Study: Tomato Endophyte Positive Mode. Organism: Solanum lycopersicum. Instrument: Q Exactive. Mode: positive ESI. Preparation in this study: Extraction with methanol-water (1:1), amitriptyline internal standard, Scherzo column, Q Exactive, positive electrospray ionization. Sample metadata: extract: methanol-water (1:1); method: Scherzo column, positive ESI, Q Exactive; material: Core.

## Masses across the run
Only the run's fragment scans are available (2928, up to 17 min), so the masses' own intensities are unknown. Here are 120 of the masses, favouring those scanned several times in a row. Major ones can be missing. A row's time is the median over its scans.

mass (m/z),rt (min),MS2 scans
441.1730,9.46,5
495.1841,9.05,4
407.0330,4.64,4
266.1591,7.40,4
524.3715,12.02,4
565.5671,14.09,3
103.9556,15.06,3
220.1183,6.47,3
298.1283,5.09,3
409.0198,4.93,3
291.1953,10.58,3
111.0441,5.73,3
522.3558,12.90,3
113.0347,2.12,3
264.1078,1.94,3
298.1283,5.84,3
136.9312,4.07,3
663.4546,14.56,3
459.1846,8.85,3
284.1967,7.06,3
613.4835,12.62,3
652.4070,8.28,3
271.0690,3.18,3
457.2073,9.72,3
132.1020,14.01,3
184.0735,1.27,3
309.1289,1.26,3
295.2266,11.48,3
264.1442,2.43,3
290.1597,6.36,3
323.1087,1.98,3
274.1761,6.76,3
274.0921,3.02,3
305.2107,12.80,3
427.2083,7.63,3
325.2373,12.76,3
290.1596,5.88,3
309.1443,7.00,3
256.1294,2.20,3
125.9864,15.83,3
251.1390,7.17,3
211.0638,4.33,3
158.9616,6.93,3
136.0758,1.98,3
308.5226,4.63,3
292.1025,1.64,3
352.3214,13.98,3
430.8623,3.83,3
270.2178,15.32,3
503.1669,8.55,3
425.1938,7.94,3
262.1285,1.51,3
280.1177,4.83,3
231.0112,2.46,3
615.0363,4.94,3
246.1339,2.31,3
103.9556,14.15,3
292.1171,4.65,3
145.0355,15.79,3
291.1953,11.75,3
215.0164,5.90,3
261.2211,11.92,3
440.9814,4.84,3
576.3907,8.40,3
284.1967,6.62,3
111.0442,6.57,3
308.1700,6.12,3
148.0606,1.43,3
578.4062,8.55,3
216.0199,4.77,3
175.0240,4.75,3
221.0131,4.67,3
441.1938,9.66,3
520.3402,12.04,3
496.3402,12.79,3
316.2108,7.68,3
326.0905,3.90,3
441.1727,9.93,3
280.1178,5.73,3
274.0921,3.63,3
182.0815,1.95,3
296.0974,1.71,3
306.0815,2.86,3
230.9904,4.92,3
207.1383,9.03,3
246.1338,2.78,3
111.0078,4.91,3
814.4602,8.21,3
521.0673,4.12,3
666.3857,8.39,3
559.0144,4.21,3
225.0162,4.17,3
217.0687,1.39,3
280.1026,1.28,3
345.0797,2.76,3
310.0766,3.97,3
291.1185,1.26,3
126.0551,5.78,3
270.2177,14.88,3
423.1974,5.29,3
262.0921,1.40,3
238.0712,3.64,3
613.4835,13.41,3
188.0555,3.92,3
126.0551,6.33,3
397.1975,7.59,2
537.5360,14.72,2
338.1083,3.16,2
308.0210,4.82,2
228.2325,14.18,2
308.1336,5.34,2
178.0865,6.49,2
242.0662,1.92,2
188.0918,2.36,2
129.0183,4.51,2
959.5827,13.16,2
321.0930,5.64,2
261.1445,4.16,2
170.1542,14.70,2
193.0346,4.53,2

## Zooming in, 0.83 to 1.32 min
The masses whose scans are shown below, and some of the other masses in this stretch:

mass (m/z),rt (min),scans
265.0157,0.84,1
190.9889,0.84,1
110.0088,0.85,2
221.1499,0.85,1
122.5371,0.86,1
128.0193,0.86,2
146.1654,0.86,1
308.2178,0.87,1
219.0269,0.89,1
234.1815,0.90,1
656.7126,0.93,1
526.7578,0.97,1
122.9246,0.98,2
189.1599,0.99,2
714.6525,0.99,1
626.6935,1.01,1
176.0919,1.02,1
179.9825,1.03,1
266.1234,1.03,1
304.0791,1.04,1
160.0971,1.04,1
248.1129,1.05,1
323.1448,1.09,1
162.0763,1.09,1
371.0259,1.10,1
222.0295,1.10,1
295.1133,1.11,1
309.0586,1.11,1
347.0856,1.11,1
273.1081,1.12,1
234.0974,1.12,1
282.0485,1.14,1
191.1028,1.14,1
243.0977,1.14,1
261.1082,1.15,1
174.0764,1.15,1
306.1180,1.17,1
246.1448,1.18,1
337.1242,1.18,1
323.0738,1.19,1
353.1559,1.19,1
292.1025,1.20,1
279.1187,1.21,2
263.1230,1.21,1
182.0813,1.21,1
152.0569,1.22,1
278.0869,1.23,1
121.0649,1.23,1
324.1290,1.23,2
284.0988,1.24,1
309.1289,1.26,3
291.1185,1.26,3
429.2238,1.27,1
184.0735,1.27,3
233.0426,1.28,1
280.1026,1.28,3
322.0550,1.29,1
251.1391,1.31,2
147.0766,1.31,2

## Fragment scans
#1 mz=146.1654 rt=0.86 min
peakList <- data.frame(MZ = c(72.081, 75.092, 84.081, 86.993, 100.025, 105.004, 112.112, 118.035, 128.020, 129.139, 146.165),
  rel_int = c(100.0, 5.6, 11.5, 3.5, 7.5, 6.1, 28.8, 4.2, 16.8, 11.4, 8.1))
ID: C7H19N3, seen as [M+H]+. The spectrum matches spermidine, NCCCCNCCCN (MSI level 2). Class: Organonitrogen compounds.
Fragment ions:
146.165 C7H20N3+ (precursor)
129.139 C7H17N2+
75.092 C3H11N2+
72.081 C4H10N+

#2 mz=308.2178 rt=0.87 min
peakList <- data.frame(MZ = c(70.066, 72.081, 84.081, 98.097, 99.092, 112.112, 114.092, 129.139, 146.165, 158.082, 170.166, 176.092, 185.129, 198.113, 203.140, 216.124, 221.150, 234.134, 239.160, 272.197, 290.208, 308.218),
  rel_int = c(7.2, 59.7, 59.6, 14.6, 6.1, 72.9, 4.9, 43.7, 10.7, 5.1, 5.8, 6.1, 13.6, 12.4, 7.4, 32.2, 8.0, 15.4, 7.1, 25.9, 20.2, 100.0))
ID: Ion C13H30N3O5+, likely [M+H]+ of C13H29N3O5; structure open. Confidence 0.95. Likely class: Organooxygen compounds.
Fragment ions:
308.218 C13H30N3O5+ (precursor)
290.208 C13H28N3O4+
272.197 C13H26N3O3+
239.160 C9H23N2O5+
234.134 C10H20NO5+
221.150 C9H21N2O4+
216.124 C10H18NO4+
203.140 C9H19N2O3+
198.113 C10H16NO3+
176.092 C7H14NO4+
170.166 C9H20N3+
158.082 C7H12NO3+
146.165 C7H20N3+
129.139 C7H17N2+
114.092 C6H12NO+
112.112 C7H14N+
99.092 C5H11N2+
98.097 C6H12N+
84.081 C5H10N+
72.081 C4H10N+
70.066 C4H8N+

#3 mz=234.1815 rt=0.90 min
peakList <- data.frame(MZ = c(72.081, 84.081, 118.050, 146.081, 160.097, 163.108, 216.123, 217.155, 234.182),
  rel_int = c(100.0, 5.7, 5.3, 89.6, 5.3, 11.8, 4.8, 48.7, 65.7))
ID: Level 3: related to the [M+H]+ ion of 3-hydroxybutyroyl spermidine, CC(O)CC(=O)NCCCCNCCCN, with +O -CH2 (+1.9793 Da). 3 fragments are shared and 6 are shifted. That gives C10H23N3O3 ([M+H]+). The link is tentative.
Fragment ions:
234.182 C10H24N3O3+ (precursor)
217.155 C10H21N2O3+
163.108 C6H15N2O3+
160.097 C7H14NO3+
146.081 C6H12NO3+
118.050 C4H8NO3+
84.081 C5H10N+
72.081 C4H10N+

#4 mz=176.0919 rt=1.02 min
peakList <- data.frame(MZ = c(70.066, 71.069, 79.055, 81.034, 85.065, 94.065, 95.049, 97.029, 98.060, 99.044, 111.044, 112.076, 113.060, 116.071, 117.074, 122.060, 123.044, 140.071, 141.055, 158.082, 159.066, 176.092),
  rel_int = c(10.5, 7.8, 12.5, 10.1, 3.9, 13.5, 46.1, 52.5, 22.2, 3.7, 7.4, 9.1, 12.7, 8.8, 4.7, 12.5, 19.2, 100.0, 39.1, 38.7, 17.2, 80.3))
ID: Ion C7H14NO4+, likely [M+H]+ of C7H13NO4; structure open. Confidence 0.72.
Candidates for C7H13NO4 [M+H]+, with the chance of each:
Calistegin B2, OC1C2CCC(O)(N2)C(O)C1O: 0.07
3,5-dihydroxy-7-iminoheptanoic acid, N=CCC(O)CC(O)CC(=O)O: 0.06
not listed: 0.87
Fragment ions:
176.092 C7H14NO4+ (precursor)
159.066 C7H11O4+
158.082 C7H12NO3+
141.055 C7H9O3+
140.071 C7H10NO2+
123.044 C7H7O2+
122.060 C7H8NO+
116.071 C5H10NO2+
113.060 C6H9O2+
112.076 C6H10NO+
111.044 C6H7O2+
98.060 C5H8NO+
97.029 C5H5O2+
95.049 C6H7O+
94.065 C6H8N+
81.034 C5H5O+
79.055 C6H7+
70.066 C4H8N+

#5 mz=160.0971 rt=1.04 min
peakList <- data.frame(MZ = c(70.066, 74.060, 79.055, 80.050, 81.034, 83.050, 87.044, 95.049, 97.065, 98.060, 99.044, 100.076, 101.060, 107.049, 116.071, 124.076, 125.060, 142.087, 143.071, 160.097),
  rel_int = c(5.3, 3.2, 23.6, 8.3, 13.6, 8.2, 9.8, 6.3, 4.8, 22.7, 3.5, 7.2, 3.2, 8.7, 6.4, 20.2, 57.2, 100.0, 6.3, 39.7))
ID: Composition C7H14NO3+; not identified further. Confidence 0.99.
Fragment ions:
160.097 C7H14NO3+ (precursor)
143.071 C7H11O3+
142.087 C7H12NO2+
125.060 C7H9O2+
124.076 C7H10NO+
116.071 C5H10NO2+
107.049 C7H7O+
100.076 C5H10NO+
98.060 C5H8NO+
97.065 C6H9O+
95.049 C6H7O+
87.044 C4H7O2+
83.050 C5H7O+
81.034 C5H5O+
80.050 C5H6N+
79.055 C6H7+
70.066 C4H8N+

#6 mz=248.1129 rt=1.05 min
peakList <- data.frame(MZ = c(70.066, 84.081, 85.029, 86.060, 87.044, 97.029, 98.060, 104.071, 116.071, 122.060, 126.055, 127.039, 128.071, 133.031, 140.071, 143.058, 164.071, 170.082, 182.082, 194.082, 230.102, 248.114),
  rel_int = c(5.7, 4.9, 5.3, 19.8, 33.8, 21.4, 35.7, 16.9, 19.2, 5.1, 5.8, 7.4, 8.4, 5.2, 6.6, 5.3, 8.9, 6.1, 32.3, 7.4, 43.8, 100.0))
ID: Composition C10H18NO6+; not identified further. Confidence 1.00. Likely class: Carboxylic acids and derivatives.
Fragment ions:
248.114 C10H18NO6+ (precursor)
230.102 C10H16NO5+
194.082 C10H12NO3+
182.082 C9H12NO3+
170.082 C8H12NO3+
164.071 C9H10NO2+
140.071 C7H10NO2+
128.071 C6H10NO2+
127.039 C6H7O3+
126.055 C6H8NO2+
122.060 C7H8NO+
116.071 C5H10NO2+
104.071 C4H10NO2+
98.060 C5H8NO+
97.029 C5H5O2+
87.044 C4H7O2+
86.060 C4H8NO+
85.029 C4H5O2+
84.081 C5H10N+
70.066 C4H8N+

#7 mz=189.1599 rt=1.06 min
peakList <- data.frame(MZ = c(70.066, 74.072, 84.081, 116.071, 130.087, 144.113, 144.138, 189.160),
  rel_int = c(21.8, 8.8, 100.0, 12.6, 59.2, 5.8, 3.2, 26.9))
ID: Composition C9H21N2O2+; not identified further. Confidence 1.00. Likely class: Carboxylic acids and derivatives.
Fragment ions:
189.160 C9H21N2O2+ (precursor)
130.087 C6H12NO2+
116.071 C5H10NO2+
84.081 C5H10N+
70.066 C4H8N+

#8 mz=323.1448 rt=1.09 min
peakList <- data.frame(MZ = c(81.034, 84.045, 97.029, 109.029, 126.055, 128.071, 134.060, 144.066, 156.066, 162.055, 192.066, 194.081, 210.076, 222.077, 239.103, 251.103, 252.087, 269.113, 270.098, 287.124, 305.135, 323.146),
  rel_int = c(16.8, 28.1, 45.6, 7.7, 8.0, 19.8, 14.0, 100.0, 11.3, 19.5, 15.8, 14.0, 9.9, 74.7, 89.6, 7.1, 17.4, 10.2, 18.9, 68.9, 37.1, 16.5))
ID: Composition C12H23N2O8+; not identified further. Confidence 1.00.
Fragment ions:
323.146 C12H23N2O8+ (precursor)
305.135 C12H21N2O7+
287.124 C12H19N2O6+
270.098 C12H16NO6+
269.113 C12H17N2O5+
252.087 C12H14NO5+
251.103 C12H15N2O4+
239.103 C11H15N2O4+
222.077 C11H12NO4+
210.076 C10H12NO4+
194.081 C10H12NO3+
192.066 C10H10NO3+
162.055 C9H8NO2+
156.066 C7H10NO3+
144.066 C6H10NO3+
134.060 C8H8NO+
128.071 C6H10NO2+
126.055 C6H8NO2+
109.029 C6H5O2+
97.029 C5H5O2+
84.045 C4H6NO+
81.034 C5H5O+

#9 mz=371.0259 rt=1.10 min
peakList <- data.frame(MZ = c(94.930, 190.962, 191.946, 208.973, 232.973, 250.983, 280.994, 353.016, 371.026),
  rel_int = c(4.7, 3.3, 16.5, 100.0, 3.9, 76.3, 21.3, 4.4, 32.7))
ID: Likely inorganic or metal-containing ion. Confidence 0.80.

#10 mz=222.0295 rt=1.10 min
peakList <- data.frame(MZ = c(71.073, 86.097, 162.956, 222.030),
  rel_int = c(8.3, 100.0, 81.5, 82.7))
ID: C5H14NO4P, seen as [M+K]+; assigned to Phosphocholine, C[N+](C)(C)CCOP(=O)([O-])O. Confidence 0.92.
Candidates for C5H14NO4P [M+K]+, with the chance of each:
Phosphocholine, C[N+](C)(C)CCOP(=O)([O-])O: 0.92
not listed: 0.08
Fragment ions:
222.030 C5H14KNO4P+ (precursor)
162.956 C2H5KO4P+
86.097 C5H12N+

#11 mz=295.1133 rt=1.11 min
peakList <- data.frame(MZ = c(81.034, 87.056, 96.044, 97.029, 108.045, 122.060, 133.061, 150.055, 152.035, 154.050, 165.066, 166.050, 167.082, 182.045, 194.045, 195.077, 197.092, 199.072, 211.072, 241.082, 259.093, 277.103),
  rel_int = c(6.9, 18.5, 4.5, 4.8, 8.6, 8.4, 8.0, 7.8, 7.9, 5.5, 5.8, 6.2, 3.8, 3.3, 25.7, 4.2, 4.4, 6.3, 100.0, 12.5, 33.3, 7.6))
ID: Ion C10H19N2O8+, likely [M+H]+ of C10H18N2O8; structure open. Confidence 0.96.
Candidates for C10H18N2O8 [M+H]+, with the chance of each:
NC(=O)CC(NC(C=O)C(O)C(O)C(O)CO)C(=O)O (in silico): 0.13
Fructose-asparagine, NC(=O)CC(NCC(=O)C(O)C(O)C(O)CO)C(=O)O: 0.06
NC(=O)CC(N)C(=O)OC(C=O)C(O)C(O)C(O)CO: 0.05
not listed: 0.76
Fragment ions:
277.103 C10H17N2O7+
259.093 C10H15N2O6+
241.082 C10H13N2O5+
211.072 C9H11N2O4+
199.072 C8H11N2O4+
197.092 C9H13N2O3+
195.077 C9H11N2O3+
194.045 C9H8NO4+
166.050 C8H8NO3+
165.066 C8H9N2O2+
154.050 C7H8NO3+
152.035 C7H6NO3+
150.055 C8H8NO2+
133.061 C4H9N2O3+
122.060 C7H8NO+
108.045 C6H6NO+
97.029 C5H5O2+
96.044 C5H6NO+
87.056 C3H7N2O+
81.034 C5H5O+

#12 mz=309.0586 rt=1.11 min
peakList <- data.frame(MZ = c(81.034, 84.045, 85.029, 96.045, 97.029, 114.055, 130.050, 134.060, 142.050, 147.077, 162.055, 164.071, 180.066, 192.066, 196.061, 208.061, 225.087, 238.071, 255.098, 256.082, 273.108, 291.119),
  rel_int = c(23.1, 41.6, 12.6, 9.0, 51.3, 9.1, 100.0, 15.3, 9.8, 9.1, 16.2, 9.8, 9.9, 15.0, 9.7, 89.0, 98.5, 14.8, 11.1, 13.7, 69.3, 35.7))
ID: Small ions: 147.077 C5H11N2O3+, 142.050 C6H8NO3+, 130.050 C5H8NO3+, 114.055 C5H8NO2+, 97.029 C5H5O2+, 96.045 C5H6NO+, 85.029 C4H5O2+, 84.045 C4H6NO+, 81.034 C5H5O+. Commonly read as 84.045 (glutamate or glutamine fragment), though other structures fit. No confident formula. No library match.

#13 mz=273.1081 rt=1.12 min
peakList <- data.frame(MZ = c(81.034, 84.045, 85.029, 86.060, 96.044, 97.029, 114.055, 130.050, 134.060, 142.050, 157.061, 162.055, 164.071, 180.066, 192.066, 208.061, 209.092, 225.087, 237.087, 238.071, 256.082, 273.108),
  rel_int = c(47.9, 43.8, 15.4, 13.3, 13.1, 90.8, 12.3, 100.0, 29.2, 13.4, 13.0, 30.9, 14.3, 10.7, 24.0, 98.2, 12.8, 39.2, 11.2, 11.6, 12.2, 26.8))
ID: Composition C11H17N2O6+; not identified further. Confidence 0.99.
Fragment ions:
273.108 C11H17N2O6+ (precursor)
256.082 C11H14NO6+
238.071 C11H12NO5+
237.087 C11H13N2O4+
225.087 C10H13N2O4+
209.092 C10H13N2O3+
208.061 C10H10NO4+
192.066 C10H10NO3+
180.066 C9H10NO3+
164.071 C9H10NO2+
162.055 C9H8NO2+
157.061 C6H9N2O3+
142.050 C6H8NO3+
134.060 C8H8NO+
130.050 C5H8NO3+
114.055 C5H8NO2+
97.029 C5H5O2+
96.044 C5H6NO+
86.060 C4H8NO+
85.029 C4H5O2+
84.045 C4H6NO+
81.034 C5H5O+

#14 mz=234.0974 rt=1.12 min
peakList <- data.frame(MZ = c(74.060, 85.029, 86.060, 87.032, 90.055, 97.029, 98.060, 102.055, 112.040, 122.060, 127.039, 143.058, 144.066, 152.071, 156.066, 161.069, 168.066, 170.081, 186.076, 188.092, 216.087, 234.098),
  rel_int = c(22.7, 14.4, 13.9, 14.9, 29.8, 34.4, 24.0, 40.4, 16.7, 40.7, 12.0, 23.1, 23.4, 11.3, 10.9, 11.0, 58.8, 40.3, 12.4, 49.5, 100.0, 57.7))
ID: Composition C9H16NO6+; not identified further. Confidence 1.00. Likely class: Carboxylic acids and derivatives.
Fragment ions:
234.098 C9H16NO6+ (precursor)
216.087 C9H14NO5+
188.092 C8H14NO4+
186.076 C8H12NO4+
170.081 C8H12NO3+
168.066 C8H10NO3+
156.066 C7H10NO3+
152.071 C8H10NO2+
144.066 C6H10NO3+
127.039 C6H7O3+
122.060 C7H8NO+
112.040 C5H6NO2+
102.055 C4H8NO2+
98.060 C5H8NO+
97.029 C5H5O2+
90.055 C3H8NO2+
86.060 C4H8NO+
85.029 C4H5O2+
74.060 C3H8NO+

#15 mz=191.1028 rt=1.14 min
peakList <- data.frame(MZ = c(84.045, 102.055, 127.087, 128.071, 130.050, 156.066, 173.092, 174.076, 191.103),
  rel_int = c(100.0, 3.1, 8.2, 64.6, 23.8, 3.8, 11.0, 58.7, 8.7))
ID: Ion C7H15N2O4+, likely [M+H]+ of C7H14N2O4; structure open. Confidence 0.99. Likely class: Carboxylic acids and derivatives.
Candidates for C7H14N2O4 [M+H]+, with the chance of each:
n5-(2-hydroxyethyl)-l-glutamine, NC(CCC(=O)NCCO)C(=O)O: 0.41
not listed: 0.59
Fragment ions:
191.103 C7H15N2O4+ (precursor)
174.076 C7H12NO4+
173.092 C7H13N2O3+
130.050 C5H8NO3+
128.071 C6H10NO2+
127.087 C6H11N2O+
84.045 C4H6NO+

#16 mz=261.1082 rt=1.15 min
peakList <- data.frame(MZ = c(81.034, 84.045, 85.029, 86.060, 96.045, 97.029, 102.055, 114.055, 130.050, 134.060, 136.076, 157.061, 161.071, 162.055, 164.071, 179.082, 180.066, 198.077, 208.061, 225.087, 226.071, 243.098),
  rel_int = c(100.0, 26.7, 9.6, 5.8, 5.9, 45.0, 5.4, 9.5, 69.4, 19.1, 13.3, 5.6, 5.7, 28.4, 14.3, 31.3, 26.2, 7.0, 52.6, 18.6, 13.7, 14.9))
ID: Ion C10H17N2O6+, likely [M+H]+ of C10H16N2O6; structure open. Confidence 0.97. Likely class: Carboxylic acids and derivatives.
Fragment ions:
243.098 C10H15N2O5+
226.071 C10H12NO5+
225.087 C10H13N2O4+
208.061 C10H10NO4+
198.077 C9H12NO4+
180.066 C9H10NO3+
179.082 C9H11N2O2+
164.071 C9H10NO2+
162.055 C9H8NO2+
161.071 C9H9N2O+
157.061 C6H9N2O3+
136.076 C8H10NO+
134.060 C8H8NO+
130.050 C5H8NO3+
114.055 C5H8NO2+
102.055 C4H8NO2+
97.029 C5H5O2+
96.045 C5H6NO+
86.060 C4H8NO+
85.029 C4H5O2+
84.045 C4H6NO+
81.034 C5H5O+

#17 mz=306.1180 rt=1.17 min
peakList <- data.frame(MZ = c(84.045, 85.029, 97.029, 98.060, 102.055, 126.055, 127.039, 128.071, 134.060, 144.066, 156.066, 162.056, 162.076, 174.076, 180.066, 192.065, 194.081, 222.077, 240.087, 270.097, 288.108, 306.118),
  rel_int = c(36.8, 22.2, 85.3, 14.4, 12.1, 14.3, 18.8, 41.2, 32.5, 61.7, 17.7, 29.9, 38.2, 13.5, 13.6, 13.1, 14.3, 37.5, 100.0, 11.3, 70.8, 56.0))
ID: Composition C12H20NO8+; not identified further. Confidence 0.99.
Fragment ions:
306.118 C12H20NO8+ (precursor)
288.108 C12H18NO7+
270.097 C12H16NO6+
240.087 C11H14NO5+
222.077 C11H12NO4+
194.081 C10H12NO3+
192.065 C10H10NO3+
180.066 C9H10NO3+
174.076 C7H12NO4+
162.076 C6H12NO4+
162.056 C9H8NO2+
156.066 C7H10NO3+
144.066 C6H10NO3+
134.060 C8H8NO+
128.071 C6H10NO2+
127.039 C6H7O3+
126.055 C6H8NO2+
102.055 C4H8NO2+
98.060 C5H8NO+
97.029 C5H5O2+
85.029 C4H5O2+
84.045 C4H6NO+

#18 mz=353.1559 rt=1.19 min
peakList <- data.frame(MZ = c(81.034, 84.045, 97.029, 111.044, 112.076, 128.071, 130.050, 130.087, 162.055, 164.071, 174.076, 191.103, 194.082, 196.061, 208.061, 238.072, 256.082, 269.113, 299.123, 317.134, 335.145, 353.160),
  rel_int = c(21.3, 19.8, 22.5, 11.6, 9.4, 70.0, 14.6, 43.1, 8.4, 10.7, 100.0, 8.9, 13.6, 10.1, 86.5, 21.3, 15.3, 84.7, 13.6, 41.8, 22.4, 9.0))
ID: Ion C13H25N2O9+, likely [M+H]+ of C13H24N2O9; structure open. Confidence 0.99. Likely class: Carboxylic acids and derivatives.
Fragment ions:
353.160 C13H25N2O9+ (precursor)
335.145 C13H23N2O8+
317.134 C13H21N2O7+
299.123 C13H19N2O6+
269.113 C12H17N2O5+
256.082 C11H14NO6+
238.072 C11H12NO5+
208.061 C10H10NO4+
194.082 C10H12NO3+
191.103 C7H15N2O4+
174.076 C7H12NO4+
164.071 C9H10NO2+
162.055 C9H8NO2+
130.087 C6H12NO2+
130.050 C5H8NO3+
128.071 C6H10NO2+
112.076 C6H10NO+
111.044 C6H7O2+
97.029 C5H5O2+
84.045 C4H6NO+
81.034 C5H5O+

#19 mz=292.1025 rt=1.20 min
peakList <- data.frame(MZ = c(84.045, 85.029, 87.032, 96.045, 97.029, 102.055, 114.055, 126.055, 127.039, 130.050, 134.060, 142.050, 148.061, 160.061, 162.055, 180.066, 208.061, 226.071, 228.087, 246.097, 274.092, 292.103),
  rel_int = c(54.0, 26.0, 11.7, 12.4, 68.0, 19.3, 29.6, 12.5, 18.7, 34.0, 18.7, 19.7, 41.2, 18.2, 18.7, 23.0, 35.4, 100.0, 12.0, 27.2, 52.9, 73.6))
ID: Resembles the [M+H]+ spectrum of a known compound (O=CC(NC(CCC(=O)O)C(=O)O)C(O)C(O)C(O)CO, m/z 310.1133); the precursor differs by -H2O. (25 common, 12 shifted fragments) That gives C11H18NO8+. The scaffold is a hypothesis.
Fragment ions:
292.103 C11H18NO8+ (precursor)
274.092 C11H16NO7+
246.097 C10H16NO6+
228.087 C10H14NO5+
226.071 C10H12NO5+
208.061 C10H10NO4+
180.066 C9H10NO3+
162.055 C9H8NO2+
148.061 C5H10NO4+
142.050 C6H8NO3+
134.060 C8H8NO+
130.050 C5H8NO3+
127.039 C6H7O3+
126.055 C6H8NO2+
114.055 C5H8NO2+
102.055 C4H8NO2+
97.029 C5H5O2+
96.045 C5H6NO+
85.029 C4H5O2+
84.045 C4H6NO+

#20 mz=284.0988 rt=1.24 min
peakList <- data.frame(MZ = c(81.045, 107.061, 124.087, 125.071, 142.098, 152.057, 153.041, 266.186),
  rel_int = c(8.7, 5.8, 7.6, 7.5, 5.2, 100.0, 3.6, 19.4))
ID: Likely Guanosine, Nc1nc2c(ncn2C2OC(CO)C(O)C2O)c(=O)[nH]1 or a close isomer (C10H13N5O5, [M+H]+). Confidence 0.84. Likely class: Purine nucleosides.
Fragment ions:
152.057 C5H6N5O+
142.098 C6H12N3O+
125.071 C6H9N2O+
124.087 C6H10N3+
107.061 C6H7N2+
81.045 C4H5N2+

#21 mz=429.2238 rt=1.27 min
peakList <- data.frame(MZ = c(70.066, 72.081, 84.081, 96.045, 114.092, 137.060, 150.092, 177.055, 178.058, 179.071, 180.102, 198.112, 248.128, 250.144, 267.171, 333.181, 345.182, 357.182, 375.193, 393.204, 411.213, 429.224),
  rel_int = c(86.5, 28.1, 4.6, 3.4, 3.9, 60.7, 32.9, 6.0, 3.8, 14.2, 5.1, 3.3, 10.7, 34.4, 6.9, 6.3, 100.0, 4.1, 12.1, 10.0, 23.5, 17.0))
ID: Ion C20H33N2O8+, likely [M+H]+ of C20H32N2O8; structure open. Confidence 0.91. Likely class: Phenols.
Candidates for C20H32N2O8 [M+H]+, with the chance of each:
COc1cc(CCC(=O)NCCCCNCC(=O)C(O)C(O)C(O)CO)ccc1O (in silico): 0.22
not listed: 0.78
Fragment ions:
429.224 C20H33N2O8+ (precursor)
411.213 C20H31N2O7+
393.204 C20H29N2O6+
375.193 C20H27N2O5+
357.182 C20H25N2O4+
345.182 C19H25N2O4+
333.181 C18H25N2O4+
267.171 C14H23N2O3+
250.144 C14H20NO3+
248.128 C14H18NO3+
180.102 C10H14NO2+
179.071 C10H11O3+
177.055 C10H9O3+
150.092 C9H12NO+
137.060 C8H9O2+
84.081 C5H10N+
72.081 C4H10N+
70.066 C4H8N+

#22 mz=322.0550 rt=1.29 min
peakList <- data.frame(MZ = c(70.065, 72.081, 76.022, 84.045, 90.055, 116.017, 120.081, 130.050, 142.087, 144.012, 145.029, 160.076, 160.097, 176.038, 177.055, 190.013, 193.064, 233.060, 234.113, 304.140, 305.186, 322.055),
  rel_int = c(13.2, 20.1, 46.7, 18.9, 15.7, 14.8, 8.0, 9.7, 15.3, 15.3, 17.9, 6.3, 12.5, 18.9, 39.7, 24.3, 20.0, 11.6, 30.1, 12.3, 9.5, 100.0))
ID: Appears at about the same time as scan 20, and the two masses fit one molecule, C10H13N5O5, as [M+H]+ there and [M+K]+ here. From this scan alone: Mass differences fit C5H8O4 to 190.013. Small ions: 130.050 C5H8NO3+, 120.081 C8H10N+, 90.055 C3H8NO2+, 84.045 C4H6NO+, 72.081 C4H10N+, 70.065 C4H8N+. Commonly read as 120.081 (phenylalanine immonium), 84.045 (glutamate or glutamine fragment), 70.065 (proline immonium), though other structures fit. No confident formula. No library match.

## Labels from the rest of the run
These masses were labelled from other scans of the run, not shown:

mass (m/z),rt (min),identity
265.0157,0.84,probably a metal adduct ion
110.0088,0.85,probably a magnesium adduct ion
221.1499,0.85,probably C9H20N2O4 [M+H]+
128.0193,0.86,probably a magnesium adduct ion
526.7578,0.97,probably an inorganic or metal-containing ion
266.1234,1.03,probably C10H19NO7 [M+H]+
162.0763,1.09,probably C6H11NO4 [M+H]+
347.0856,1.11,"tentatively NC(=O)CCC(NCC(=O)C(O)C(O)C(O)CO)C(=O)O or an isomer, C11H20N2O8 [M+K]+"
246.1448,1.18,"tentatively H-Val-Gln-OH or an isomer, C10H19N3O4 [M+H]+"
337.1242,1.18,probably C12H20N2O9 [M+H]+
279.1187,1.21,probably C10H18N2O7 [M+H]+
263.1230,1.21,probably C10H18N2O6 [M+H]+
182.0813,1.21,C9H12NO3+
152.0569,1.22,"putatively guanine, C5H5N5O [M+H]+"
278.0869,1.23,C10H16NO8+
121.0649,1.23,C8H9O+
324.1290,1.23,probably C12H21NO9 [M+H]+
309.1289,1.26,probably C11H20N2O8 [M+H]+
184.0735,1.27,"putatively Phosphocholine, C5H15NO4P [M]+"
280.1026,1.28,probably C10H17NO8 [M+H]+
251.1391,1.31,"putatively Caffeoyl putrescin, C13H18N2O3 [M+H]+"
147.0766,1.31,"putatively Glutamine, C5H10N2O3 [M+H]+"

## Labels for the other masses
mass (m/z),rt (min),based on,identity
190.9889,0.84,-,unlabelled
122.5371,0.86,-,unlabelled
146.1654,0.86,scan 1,"putatively spermidine, C7H19N3 [M+H]+"
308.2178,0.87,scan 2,probably C13H29N3O5 [M+H]+
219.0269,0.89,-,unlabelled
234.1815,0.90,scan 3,probably C10H23N3O3 [M+H]+
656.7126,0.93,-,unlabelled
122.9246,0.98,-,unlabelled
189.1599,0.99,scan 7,C9H21N2O2+
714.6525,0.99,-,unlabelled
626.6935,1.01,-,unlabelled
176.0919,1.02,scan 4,probably C7H13NO4 [M+H]+
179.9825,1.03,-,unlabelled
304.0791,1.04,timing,probably [M+K]+ of the molecule that gives 266.1234 (C10H19NO7)
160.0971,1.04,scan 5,C7H14NO3+
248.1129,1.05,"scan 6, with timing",probably [M+H-H2O]+ of the molecule that gives 266.1234 (C10H19NO7)
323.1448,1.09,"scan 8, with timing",probably [2M+H]+ of the molecule that gives 162.0763 (C6H11NO4)
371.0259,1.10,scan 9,probably an inorganic or metal-containing ion
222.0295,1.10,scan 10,"Phosphocholine, C5H14NO4P [M+K]+"
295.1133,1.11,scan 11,probably C10H18N2O8 [M+H]+
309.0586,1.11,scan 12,unlabelled
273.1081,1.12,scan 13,C11H17N2O6+
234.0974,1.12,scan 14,C9H16NO6+
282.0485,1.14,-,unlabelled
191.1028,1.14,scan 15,probably C7H14N2O4 [M+H]+
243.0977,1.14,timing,probably [M+H-2H2O]+ of the molecule that gives 279.1187 (C10H18N2O7)
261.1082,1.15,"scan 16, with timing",probably [M+H-H2O]+ of the molecule that gives 279.1187 (C10H18N2O7)
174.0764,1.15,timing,probably [M+H-NH3]+ of the molecule that gives 191.1028 (C7H14N2O4)
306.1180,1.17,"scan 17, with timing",probably [M+H-H2O]+ of the molecule that gives 324.1290 (C12H21NO9)
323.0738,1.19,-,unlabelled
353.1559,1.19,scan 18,probably C13H24N2O9 [M+H]+
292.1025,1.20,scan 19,C11H18NO8+
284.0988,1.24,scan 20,"likely Guanosine or an isomer, C10H13N5O5 [M+H]+"
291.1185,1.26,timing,probably [M+H-H2O]+ of the molecule that gives 309.1289 (C11H20N2O8)
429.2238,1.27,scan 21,probably C20H32N2O8 [M+H]+
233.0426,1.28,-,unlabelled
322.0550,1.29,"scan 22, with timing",probably [M+K]+ of the molecule that gives 284.0988 (likely Guanosine or an isomer)

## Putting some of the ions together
- At 1.03 min, 3 masses probably come from one molecule, C10H19NO7: 266.1234 [M+H]+, 304.0791 [M+K]+ and 248.1129 [M+H-H2O]+.
- At 1.09 min, 2 masses probably come from one molecule, C6H11NO4: 162.0763 [M+H]+ and 323.1448 [2M+H]+.
- At 1.14 min, 2 masses probably come from one molecule, C7H14N2O4: 191.1028 [M+H]+ and 174.0764 [M+H-NH3]+.
- At 1.21 min, 3 masses probably come from one molecule, C10H18N2O7: 279.1187 [M+H]+, 261.1082 [M+H-H2O]+ and 243.0977 [M+H-2H2O]+.
- At 1.23 min, 2 masses probably come from one molecule, C12H21NO9: 324.1290 [M+H]+ and 306.1180 [M+H-H2O]+.
- At 1.24 min, 2 masses probably come from one molecule, likely Guanosine or an isomer (C10H13N5O5): 284.0988 [M+H]+ and 322.0550 [M+K]+.
- At 1.26 min, 2 masses probably come from one molecule, C11H20N2O8: 309.1289 [M+H]+ and 291.1185 [M+H-H2O]+.